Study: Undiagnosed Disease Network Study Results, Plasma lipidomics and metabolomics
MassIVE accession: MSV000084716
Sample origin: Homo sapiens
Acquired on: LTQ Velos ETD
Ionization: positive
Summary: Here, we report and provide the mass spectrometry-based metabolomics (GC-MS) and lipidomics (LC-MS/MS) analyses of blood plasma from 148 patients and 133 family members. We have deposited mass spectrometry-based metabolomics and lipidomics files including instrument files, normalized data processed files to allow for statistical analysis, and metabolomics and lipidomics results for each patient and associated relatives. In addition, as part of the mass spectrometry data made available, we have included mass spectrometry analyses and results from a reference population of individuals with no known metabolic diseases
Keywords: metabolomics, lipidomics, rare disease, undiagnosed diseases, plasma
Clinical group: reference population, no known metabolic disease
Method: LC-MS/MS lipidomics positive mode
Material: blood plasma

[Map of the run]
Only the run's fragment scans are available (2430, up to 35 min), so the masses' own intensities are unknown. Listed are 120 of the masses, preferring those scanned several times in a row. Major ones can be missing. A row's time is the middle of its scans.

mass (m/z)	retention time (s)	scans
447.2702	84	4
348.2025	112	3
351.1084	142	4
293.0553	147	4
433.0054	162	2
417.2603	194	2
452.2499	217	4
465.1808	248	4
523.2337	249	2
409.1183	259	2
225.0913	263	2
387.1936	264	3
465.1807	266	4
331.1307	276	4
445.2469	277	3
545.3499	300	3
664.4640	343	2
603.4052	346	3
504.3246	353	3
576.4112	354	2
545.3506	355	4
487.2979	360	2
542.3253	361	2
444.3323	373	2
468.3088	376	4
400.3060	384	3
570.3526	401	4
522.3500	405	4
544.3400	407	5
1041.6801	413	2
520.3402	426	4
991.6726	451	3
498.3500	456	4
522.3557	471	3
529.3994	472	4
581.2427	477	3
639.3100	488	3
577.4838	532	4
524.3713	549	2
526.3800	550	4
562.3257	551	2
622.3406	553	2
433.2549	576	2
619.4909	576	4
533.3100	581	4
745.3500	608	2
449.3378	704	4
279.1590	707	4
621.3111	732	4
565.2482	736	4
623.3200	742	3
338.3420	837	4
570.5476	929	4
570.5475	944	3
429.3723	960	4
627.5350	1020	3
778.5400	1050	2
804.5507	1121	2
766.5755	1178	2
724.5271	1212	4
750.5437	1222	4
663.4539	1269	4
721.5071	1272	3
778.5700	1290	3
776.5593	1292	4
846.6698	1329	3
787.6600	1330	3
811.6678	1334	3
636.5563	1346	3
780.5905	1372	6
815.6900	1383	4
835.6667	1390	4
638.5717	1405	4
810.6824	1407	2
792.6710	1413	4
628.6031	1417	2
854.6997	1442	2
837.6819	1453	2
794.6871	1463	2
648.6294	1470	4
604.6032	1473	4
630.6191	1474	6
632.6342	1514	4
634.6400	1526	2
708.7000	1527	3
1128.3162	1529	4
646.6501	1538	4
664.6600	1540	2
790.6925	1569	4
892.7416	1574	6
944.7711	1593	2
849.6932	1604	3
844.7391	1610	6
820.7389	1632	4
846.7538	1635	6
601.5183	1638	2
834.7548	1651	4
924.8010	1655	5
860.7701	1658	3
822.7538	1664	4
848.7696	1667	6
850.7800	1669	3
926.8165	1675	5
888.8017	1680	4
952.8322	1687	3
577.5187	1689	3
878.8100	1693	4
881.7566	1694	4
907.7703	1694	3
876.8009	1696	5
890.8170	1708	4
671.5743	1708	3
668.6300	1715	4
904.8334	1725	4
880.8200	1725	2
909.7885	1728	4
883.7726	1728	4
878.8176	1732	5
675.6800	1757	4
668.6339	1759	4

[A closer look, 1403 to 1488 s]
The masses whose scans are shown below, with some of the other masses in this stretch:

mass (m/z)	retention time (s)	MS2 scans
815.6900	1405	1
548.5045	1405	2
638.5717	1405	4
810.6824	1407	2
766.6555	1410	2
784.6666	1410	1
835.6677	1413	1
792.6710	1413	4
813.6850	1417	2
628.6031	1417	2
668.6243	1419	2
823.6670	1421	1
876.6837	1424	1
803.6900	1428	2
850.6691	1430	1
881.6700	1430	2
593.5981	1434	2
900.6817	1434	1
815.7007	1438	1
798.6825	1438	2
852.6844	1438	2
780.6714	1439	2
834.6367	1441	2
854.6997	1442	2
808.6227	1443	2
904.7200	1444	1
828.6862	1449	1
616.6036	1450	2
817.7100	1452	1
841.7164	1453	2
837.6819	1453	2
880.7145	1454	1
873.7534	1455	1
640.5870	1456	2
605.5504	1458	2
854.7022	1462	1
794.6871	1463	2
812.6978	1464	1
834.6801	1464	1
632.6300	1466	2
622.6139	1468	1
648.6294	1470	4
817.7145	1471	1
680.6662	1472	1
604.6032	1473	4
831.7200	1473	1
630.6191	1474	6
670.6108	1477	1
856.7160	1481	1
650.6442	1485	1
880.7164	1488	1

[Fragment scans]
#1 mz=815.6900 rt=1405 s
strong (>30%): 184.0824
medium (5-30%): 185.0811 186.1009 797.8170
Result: Tentative composition C47H94N2O6P+. What was isolated is the M+2 isotope of that ion.

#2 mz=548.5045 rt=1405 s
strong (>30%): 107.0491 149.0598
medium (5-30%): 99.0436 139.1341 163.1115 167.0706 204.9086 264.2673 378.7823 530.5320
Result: [M+NH4]+ of C35H62O3; probably Irganox 1076, CCCCCCCCCCCCCCCCCCOC(=O)CCc1cc(C(C)(C)C)c(O)c(C(C)(C)C)c1 or a near isomer. Confidence 0.77. Likely class: Fatty Acyls.
Candidates for C35H62O3 [M+NH4]+, with the chance of each: 38% Irganox 1076, CCCCCCCCCCCCCCCCCCOC(=O)CCc1cc(C(C)(C)C)c(O)c(C(C)(C)C)c1; 13% docosyl 3-(3-tert-butyl-4-hydroxyphenyl)propanoate, CCCCCCCCCCCCCCCCCCCCCCOC(=O)CCc1ccc(O)c(C(C)(C)C)c1; 7% hexacosyl 3-(4-hydroxyphenyl)propanoate, CCCCCCCCCCCCCCCCCCCCCCCCCCOC(=O)CCc1ccc(O)cc1; 4% CCCCCCCCCCCCCCC(CCC)OC(=O)CCc1cc(C(C)(C)C)c(O)c(C(C)(C)C)c1; 4% CCCCCCCCCCCC(CCCCCC)OC(=O)CCc1cc(C(C)(C)C)c(O)c(C(C)(C)C)c1; 34% not listed
Fragment ions: m/z 167.0706 C9H11O3+; m/z 163.1115 C11H15O+; m/z 149.0598 C9H9O2+; m/z 107.0491 C7H7O+; m/z 99.0436 C5H7O2+

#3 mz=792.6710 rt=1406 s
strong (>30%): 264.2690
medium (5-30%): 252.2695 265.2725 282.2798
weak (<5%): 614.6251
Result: Probably HexCer 42:2;O2, C48H91NO8, as [M+H-H2O]+. Confidence 0.82.
Fragment ions: m/z 614.6251 C42H80NO+; m/z 282.2798 C18H36NO+; m/z 264.2690 C18H34N+; m/z 252.2695 C17H34N+

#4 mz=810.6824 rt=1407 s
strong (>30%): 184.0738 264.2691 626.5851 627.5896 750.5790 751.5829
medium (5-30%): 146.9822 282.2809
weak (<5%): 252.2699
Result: Fragments are those of a hexosylceramide. Mass fits HexCer 18:1;O2/24:1, C48H91NO8, as [M+H]+. Double-bond positions are not determined.
Fragment ions: m/z 264.2691 C18H34N+; m/z 252.2699 C17H34N+

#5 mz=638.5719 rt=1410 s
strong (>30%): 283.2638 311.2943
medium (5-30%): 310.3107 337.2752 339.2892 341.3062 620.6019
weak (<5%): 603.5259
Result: Likely formula C39H72O5 ([M+NH4]+, ion C39H76NO5+). Confidence 0.96. Likely class: Glycerolipids.
Fragment ions: m/z 341.3062 C21H41O3+; m/z 339.2892 C21H39O3+; m/z 337.2752 C21H37O3+; m/z 311.2943 C20H39O2+; m/z 310.3107 C20H40NO+; m/z 283.2638 C18H35O2+

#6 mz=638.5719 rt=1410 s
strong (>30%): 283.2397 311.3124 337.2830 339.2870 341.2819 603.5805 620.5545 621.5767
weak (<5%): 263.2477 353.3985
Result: Tentative composition C39H76NO5+. A better scan would help confirm this.

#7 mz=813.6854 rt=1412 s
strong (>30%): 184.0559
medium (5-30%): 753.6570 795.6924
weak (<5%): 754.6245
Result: Tentative composition C47H94N2O6P+. A better scan would help confirm this. Some main peaks are unassigned, so the spectrum may be mixed.

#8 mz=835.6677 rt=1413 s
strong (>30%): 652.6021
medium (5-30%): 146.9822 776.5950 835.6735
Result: [M+Na]+ of SM 42:2;O2, C47H93N2O6P. Confidence 0.95.
Fragment ions: m/z 835.6735 C47H93N2NaO6P+ precursor; m/z 776.5950 C44H84NNaO6P+; m/z 146.9822 C2H5NaO4P+

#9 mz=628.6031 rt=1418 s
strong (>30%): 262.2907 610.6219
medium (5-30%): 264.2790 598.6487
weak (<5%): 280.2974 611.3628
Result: The ion is C42H78NO2+. A better scan would help confirm this. Some main peaks are unassigned, so the spectrum may be mixed.

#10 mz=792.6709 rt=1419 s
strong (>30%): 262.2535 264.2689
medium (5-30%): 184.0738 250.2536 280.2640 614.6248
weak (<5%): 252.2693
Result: Tentatively the lipid HexCer 42:2;O2 (C48H91NO8, [M+H-H2O]+). Confidence 0.61.
Fragment ions: m/z 614.6248 C42H80NO+; m/z 280.2640 C18H34NO+; m/z 264.2689 C18H34N+; m/z 262.2535 C18H32N+; m/z 252.2693 C17H34N+; m/z 250.2536 C17H32N+

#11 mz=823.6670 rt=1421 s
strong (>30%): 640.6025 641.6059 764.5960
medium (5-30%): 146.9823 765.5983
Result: Likely formula C46H93N2O6P ([M+Na]+, ion C46H93N2NaO6P+). Confidence 0.98. Likely class: Sphingolipids.
Fragment ions: m/z 764.5960 C43H84NNaO6P+; m/z 146.9823 C2H5NaO4P+

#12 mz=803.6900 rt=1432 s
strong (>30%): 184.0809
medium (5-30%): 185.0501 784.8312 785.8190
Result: Tentative composition C46H94N2O6P+. What was isolated is the M+2 isotope of that ion.

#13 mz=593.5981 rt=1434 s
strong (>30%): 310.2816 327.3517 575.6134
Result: Tentative composition C38H77N2O2+. A better scan would help confirm this.

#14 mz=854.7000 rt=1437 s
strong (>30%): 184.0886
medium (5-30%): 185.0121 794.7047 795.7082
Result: Likely formula C50H96NO7P ([M+H]+, ion C50H97NO7P+). A better scan would help confirm this. Confidence 0.75.

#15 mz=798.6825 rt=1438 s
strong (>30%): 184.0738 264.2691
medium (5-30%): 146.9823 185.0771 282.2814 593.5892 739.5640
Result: HexCer 18:1;O2/23:0, C47H91NO8, [M+H]+; hexosylceramide by its class-specific fragments.
Fragment ions: m/z 593.5892 C39H77O3+; m/z 264.2691 C18H34N+

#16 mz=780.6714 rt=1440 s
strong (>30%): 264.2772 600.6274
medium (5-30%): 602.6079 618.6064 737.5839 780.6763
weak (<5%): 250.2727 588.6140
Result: The ion is C47H90NO7+. A better scan would help confirm this.

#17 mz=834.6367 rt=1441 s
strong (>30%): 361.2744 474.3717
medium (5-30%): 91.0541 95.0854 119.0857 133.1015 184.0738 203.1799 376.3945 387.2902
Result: The ion is C49H89NO7P+. Confidence 0.93. Likely class: Glycerophospholipids.
Fragment ions: m/z 474.3717 C26H53NO4P+; m/z 387.2902 C25H39O3+; m/z 376.3945 C26H50N+; m/z 361.2744 C23H37O3+; m/z 203.1799 C15H23+; m/z 184.0738 C5H15NO4P+; m/z 133.1015 C10H13+; m/z 119.0857 C9H11+; m/z 95.0854 C7H11+; m/z 91.0541 C7H7+

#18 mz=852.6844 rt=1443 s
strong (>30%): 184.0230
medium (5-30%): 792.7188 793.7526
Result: Tentative composition C50H95NO7P+.

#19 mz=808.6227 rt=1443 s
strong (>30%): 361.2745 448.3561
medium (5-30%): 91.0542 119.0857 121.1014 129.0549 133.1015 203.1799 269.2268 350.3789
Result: The ion is C47H87NO7P+. Confidence 0.99. Likely class: Glycerophospholipids.
Fragment ions: m/z 448.3561 C24H51NO4P+; m/z 361.2745 C23H37O3+; m/z 350.3789 C24H48N+; m/z 269.2268 C20H29+; m/z 203.1799 C15H23+; m/z 133.1015 C10H13+; m/z 129.0549 C6H9O3+; m/z 121.1014 C9H13+; m/z 119.0857 C9H11+; m/z 91.0542 C7H7+

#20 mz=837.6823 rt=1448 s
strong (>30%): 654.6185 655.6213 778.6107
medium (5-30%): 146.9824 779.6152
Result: Likely formula C47H95N2O6P ([M+Na]+, ion C47H95N2NaO6P+). Confidence 0.99. Likely class: Sphingolipids.
Fragment ions: m/z 778.6107 C44H86NNaO6P+; m/z 146.9824 C2H5NaO4P+

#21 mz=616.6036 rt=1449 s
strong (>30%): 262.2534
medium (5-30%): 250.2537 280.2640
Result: The ion is C41H78NO2+. Confidence 0.99. Likely class: Fatty Acyls.
Fragment ions: m/z 280.2640 C18H34NO+; m/z 262.2534 C18H32N+; m/z 250.2537 C17H32N+

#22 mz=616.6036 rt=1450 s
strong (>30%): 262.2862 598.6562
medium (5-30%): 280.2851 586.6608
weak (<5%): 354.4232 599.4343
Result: The ion is C41H78NO2+. A better scan would help confirm this. Some main peaks are unassigned, so the spectrum may be mixed.

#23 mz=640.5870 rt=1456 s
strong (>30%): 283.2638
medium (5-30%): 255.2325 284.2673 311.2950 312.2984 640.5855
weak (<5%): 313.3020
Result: Tentative composition C39H78NO5+.
Fragment ions: m/z 640.5855 C39H78NO5+ precursor; m/z 311.2950 C20H39O2+; m/z 283.2638 C18H35O2+; m/z 255.2325 C16H31O2+

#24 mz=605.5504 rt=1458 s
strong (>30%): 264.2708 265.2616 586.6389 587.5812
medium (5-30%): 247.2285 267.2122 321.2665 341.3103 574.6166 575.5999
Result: The ion is C39H73O4+. A better scan would help confirm this.

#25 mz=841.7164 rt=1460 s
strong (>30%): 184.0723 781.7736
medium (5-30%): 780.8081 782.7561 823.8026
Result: Level 3: SM 44:2;O2 | C49H97N2O6P | [M+H]+.

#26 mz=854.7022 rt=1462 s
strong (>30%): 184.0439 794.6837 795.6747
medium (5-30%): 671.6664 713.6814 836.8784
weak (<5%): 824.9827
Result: Tentative composition C50H97NO7P+. A better scan would help confirm this.

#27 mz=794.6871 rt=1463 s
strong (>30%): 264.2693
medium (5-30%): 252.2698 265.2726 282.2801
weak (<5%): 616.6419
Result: Likely formula C48H93NO8 ([M+H-H2O]+, ion C48H92NO7+). Confidence 0.99. Likely class: Sphingolipids.
Fragment ions: m/z 616.6419 C42H82NO+; m/z 282.2801 C18H36NO+; m/z 264.2693 C18H34N+; m/z 252.2698 C17H34N+

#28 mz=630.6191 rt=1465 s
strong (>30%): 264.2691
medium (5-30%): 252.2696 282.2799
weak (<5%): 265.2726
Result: Cer 18:1;O2/24:1, C42H81NO3, [M+H-H2O]+; ceramide by its class-specific fragments. Double-bond positions are not determined.
Fragment ions: m/z 282.2799 C18H36NO+; m/z 264.2691 C18H34N+; m/z 252.2696 C17H34N+

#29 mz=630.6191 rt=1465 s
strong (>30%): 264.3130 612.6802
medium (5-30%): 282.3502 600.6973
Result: The ion is C42H80NO2+. A better scan would help confirm this. Some main peaks are unassigned, so the spectrum may be mixed.

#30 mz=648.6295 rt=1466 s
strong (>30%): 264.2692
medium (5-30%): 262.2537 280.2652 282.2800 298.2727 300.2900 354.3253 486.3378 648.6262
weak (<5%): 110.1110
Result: ceramide; Cer 18:1;O2/24:1; C42H81NO3; [M+H]+.
Fragment ions: m/z 648.6262 C42H82NO3+ precursor; m/z 300.2900 C18H38NO2+; m/z 282.2800 C18H36NO+; m/z 264.2692 C18H34N+; m/z 262.2537 C18H32N+

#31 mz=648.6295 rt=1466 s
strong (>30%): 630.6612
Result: Tentative composition C42H82NO3+. Some main peaks are unassigned, so the spectrum may be mixed.

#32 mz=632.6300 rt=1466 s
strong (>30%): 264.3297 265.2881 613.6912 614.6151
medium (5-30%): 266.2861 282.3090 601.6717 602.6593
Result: Likely inorganic or metal-containing ion. A better scan would help confirm this. Confidence 0.78.

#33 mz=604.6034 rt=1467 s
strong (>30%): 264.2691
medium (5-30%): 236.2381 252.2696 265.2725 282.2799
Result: Lipid: Cer 18:1;O2/22:0 (C40H79NO3, [M+H-H2O]+).
Fragment ions: m/z 282.2799 C18H36NO+; m/z 264.2691 C18H34N+; m/z 252.2696 C17H34N+; m/z 236.2381 C16H30N+

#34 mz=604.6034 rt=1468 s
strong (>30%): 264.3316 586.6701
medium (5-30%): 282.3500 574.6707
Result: Tentative composition C40H78NO2+. A better scan would help confirm this. Some main peaks are unassigned, so the spectrum may be mixed.

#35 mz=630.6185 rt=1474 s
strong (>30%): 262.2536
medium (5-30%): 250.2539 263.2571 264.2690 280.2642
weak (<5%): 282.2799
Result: The ion is C42H80NO2+. Confidence 1.00. Likely class: Fatty Acyls.
Fragment ions: m/z 282.2799 C18H36NO+; m/z 280.2642 C18H34NO+; m/z 264.2690 C18H34N+; m/z 262.2536 C18H32N+; m/z 250.2539 C17H32N+

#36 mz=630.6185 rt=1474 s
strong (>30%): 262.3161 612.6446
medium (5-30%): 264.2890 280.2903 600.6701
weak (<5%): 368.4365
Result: The ion is C42H80NO2+. A better scan would help confirm this. Some main peaks are unassigned, so the spectrum may be mixed.

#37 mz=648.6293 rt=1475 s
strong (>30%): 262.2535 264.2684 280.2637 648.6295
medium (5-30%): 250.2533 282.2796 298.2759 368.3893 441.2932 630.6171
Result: Lipid: Cer 42:2;O2 (C42H81NO3, [M+H]+). Only the total of carbons and double bonds is known.
Fragment ions: m/z 648.6295 C42H82NO3+ precursor; m/z 630.6171 C42H80NO2+; m/z 368.3893 C24H50NO+; m/z 282.2796 C18H36NO+; m/z 280.2637 C18H34NO+; m/z 264.2684 C18H34N+; m/z 262.2535 C18H32N+; m/z 250.2533 C17H32N+

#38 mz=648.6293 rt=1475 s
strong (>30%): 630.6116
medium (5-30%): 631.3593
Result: Tentative composition C42H82NO3+.

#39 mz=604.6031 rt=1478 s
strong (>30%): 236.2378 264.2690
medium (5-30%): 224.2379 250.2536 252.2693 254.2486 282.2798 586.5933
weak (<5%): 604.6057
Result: Level 3: Cer 40:1;O2 | C40H79NO3 | [M+H-H2O]+.
Fragment ions: m/z 604.6057 C40H78NO2+ precursor; m/z 586.5933 C40H76NO+; m/z 282.2798 C18H36NO+; m/z 264.2690 C18H34N+; m/z 254.2486 C16H32NO+; m/z 252.2693 C17H34N+; m/z 250.2536 C17H32N+; m/z 236.2378 C16H30N+; m/z 224.2379 C15H30N+

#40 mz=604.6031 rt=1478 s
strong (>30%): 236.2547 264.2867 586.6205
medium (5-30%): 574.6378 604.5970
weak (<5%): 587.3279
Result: Tentative composition C40H78NO2+. A better scan would help confirm this. Some main peaks are unassigned, so the spectrum may be mixed.

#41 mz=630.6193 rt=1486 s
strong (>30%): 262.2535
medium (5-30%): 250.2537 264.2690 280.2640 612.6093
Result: The ion is C42H80NO2+. Confidence 1.00. Likely class: Fatty Acyls.
Fragment ions: m/z 612.6093 C42H78NO+; m/z 280.2640 C18H34NO+; m/z 264.2690 C18H34N+; m/z 262.2535 C18H32N+; m/z 250.2537 C17H32N+

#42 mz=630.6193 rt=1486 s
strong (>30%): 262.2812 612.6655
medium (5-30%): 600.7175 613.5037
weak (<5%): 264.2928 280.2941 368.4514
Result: The ion is C42H80NO2+. A better scan would help confirm this. Some main peaks are unassigned, so the spectrum may be mixed.

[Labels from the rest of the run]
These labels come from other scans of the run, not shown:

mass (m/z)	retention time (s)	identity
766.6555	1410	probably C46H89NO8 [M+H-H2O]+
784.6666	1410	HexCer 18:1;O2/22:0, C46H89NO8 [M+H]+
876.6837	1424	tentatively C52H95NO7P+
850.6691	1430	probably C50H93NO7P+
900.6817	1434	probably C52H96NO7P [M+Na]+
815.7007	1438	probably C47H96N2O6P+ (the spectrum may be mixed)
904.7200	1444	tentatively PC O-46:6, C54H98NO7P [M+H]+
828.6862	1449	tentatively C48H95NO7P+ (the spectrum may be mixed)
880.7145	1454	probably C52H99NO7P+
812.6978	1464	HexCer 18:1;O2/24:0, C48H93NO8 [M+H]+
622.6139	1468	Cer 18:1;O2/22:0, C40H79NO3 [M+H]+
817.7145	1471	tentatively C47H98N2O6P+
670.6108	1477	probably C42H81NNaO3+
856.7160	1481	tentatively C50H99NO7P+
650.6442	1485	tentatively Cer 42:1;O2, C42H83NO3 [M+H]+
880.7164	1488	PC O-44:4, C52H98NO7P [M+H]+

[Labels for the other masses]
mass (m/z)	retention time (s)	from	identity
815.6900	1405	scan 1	perhaps an isotope peak of C47H94N2O6P+
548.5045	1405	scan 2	likely Irganox 1076 or an isomer, C35H62O3 [M+NH4]+, usually a lab contaminant
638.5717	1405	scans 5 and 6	probably C39H72O5 [M+NH4]+
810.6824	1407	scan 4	HexCer 18:1;O2/24:1, C48H91NO8 [M+H]+
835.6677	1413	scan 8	SM 42:2;O2, C47H93N2O6P [M+Na]+
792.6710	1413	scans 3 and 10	likely HexCer 42:2;O2, C48H91NO8 [M+H-H2O]+
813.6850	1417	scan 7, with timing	probably [M+H]+ of the molecule that gives 835.6677 (SM 42:2;O2)
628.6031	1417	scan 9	probably C42H78NO2+ (the spectrum may be mixed)
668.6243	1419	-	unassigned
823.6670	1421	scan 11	probably C46H93N2O6P [M+Na]+
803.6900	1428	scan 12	perhaps an isotope peak of C46H94N2O6P+
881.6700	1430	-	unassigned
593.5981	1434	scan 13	tentatively C38H77N2O2+
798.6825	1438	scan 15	HexCer 18:1;O2/23:0, C47H91NO8 [M+H]+
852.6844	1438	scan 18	tentatively C50H95NO7P+
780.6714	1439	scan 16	probably C47H90NO7+
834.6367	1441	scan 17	C49H89NO7P+
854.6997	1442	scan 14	probably C50H96NO7P [M+H]+
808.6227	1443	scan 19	C47H87NO7P+
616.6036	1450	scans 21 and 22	C41H78NO2+
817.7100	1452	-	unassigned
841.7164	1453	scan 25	SM 44:2;O2, C49H97N2O6P [M+H]+
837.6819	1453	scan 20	probably C47H95N2O6P [M+Na]+
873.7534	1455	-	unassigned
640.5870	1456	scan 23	tentatively C39H78NO5+
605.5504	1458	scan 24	probably C39H73O4+
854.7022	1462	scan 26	tentatively C50H97NO7P+
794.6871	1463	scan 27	probably C48H93NO8 [M+H-H2O]+
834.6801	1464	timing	probably [M+Na]+ of the molecule that gives 812.6978 (HexCer 18:1;O2/24:0)
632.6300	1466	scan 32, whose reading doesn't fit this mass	unassigned
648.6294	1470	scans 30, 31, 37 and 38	Cer 18:1;O2/24:1, C42H81NO3 [M+H]+
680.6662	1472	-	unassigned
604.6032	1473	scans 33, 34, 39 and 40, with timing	probably [M+H-H2O]+ of the molecule that gives 622.6139 (Cer 18:1;O2/22:0)
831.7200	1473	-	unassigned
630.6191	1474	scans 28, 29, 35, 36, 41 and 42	Cer 18:1;O2/24:1, C42H81NO3 [M+H-H2O]+

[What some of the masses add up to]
- At 1413 s, 2 masses probably come from one molecule, SM 42:2;O2 (C47H93N2O6P): 835.6677 [M+Na]+ and 813.6850 [M+H]+.
- At 1464 s, 2 masses probably come from one molecule, HexCer 18:1;O2/24:0 (C48H93NO8): 812.6978 [M+H]+ and 834.6801 [M+Na]+.
- At 1468 s, 2 masses probably come from one molecule, Cer 18:1;O2/22:0 (C40H79NO3): 622.6139 [M+H]+ and 604.6032 [M+H-H2O]+.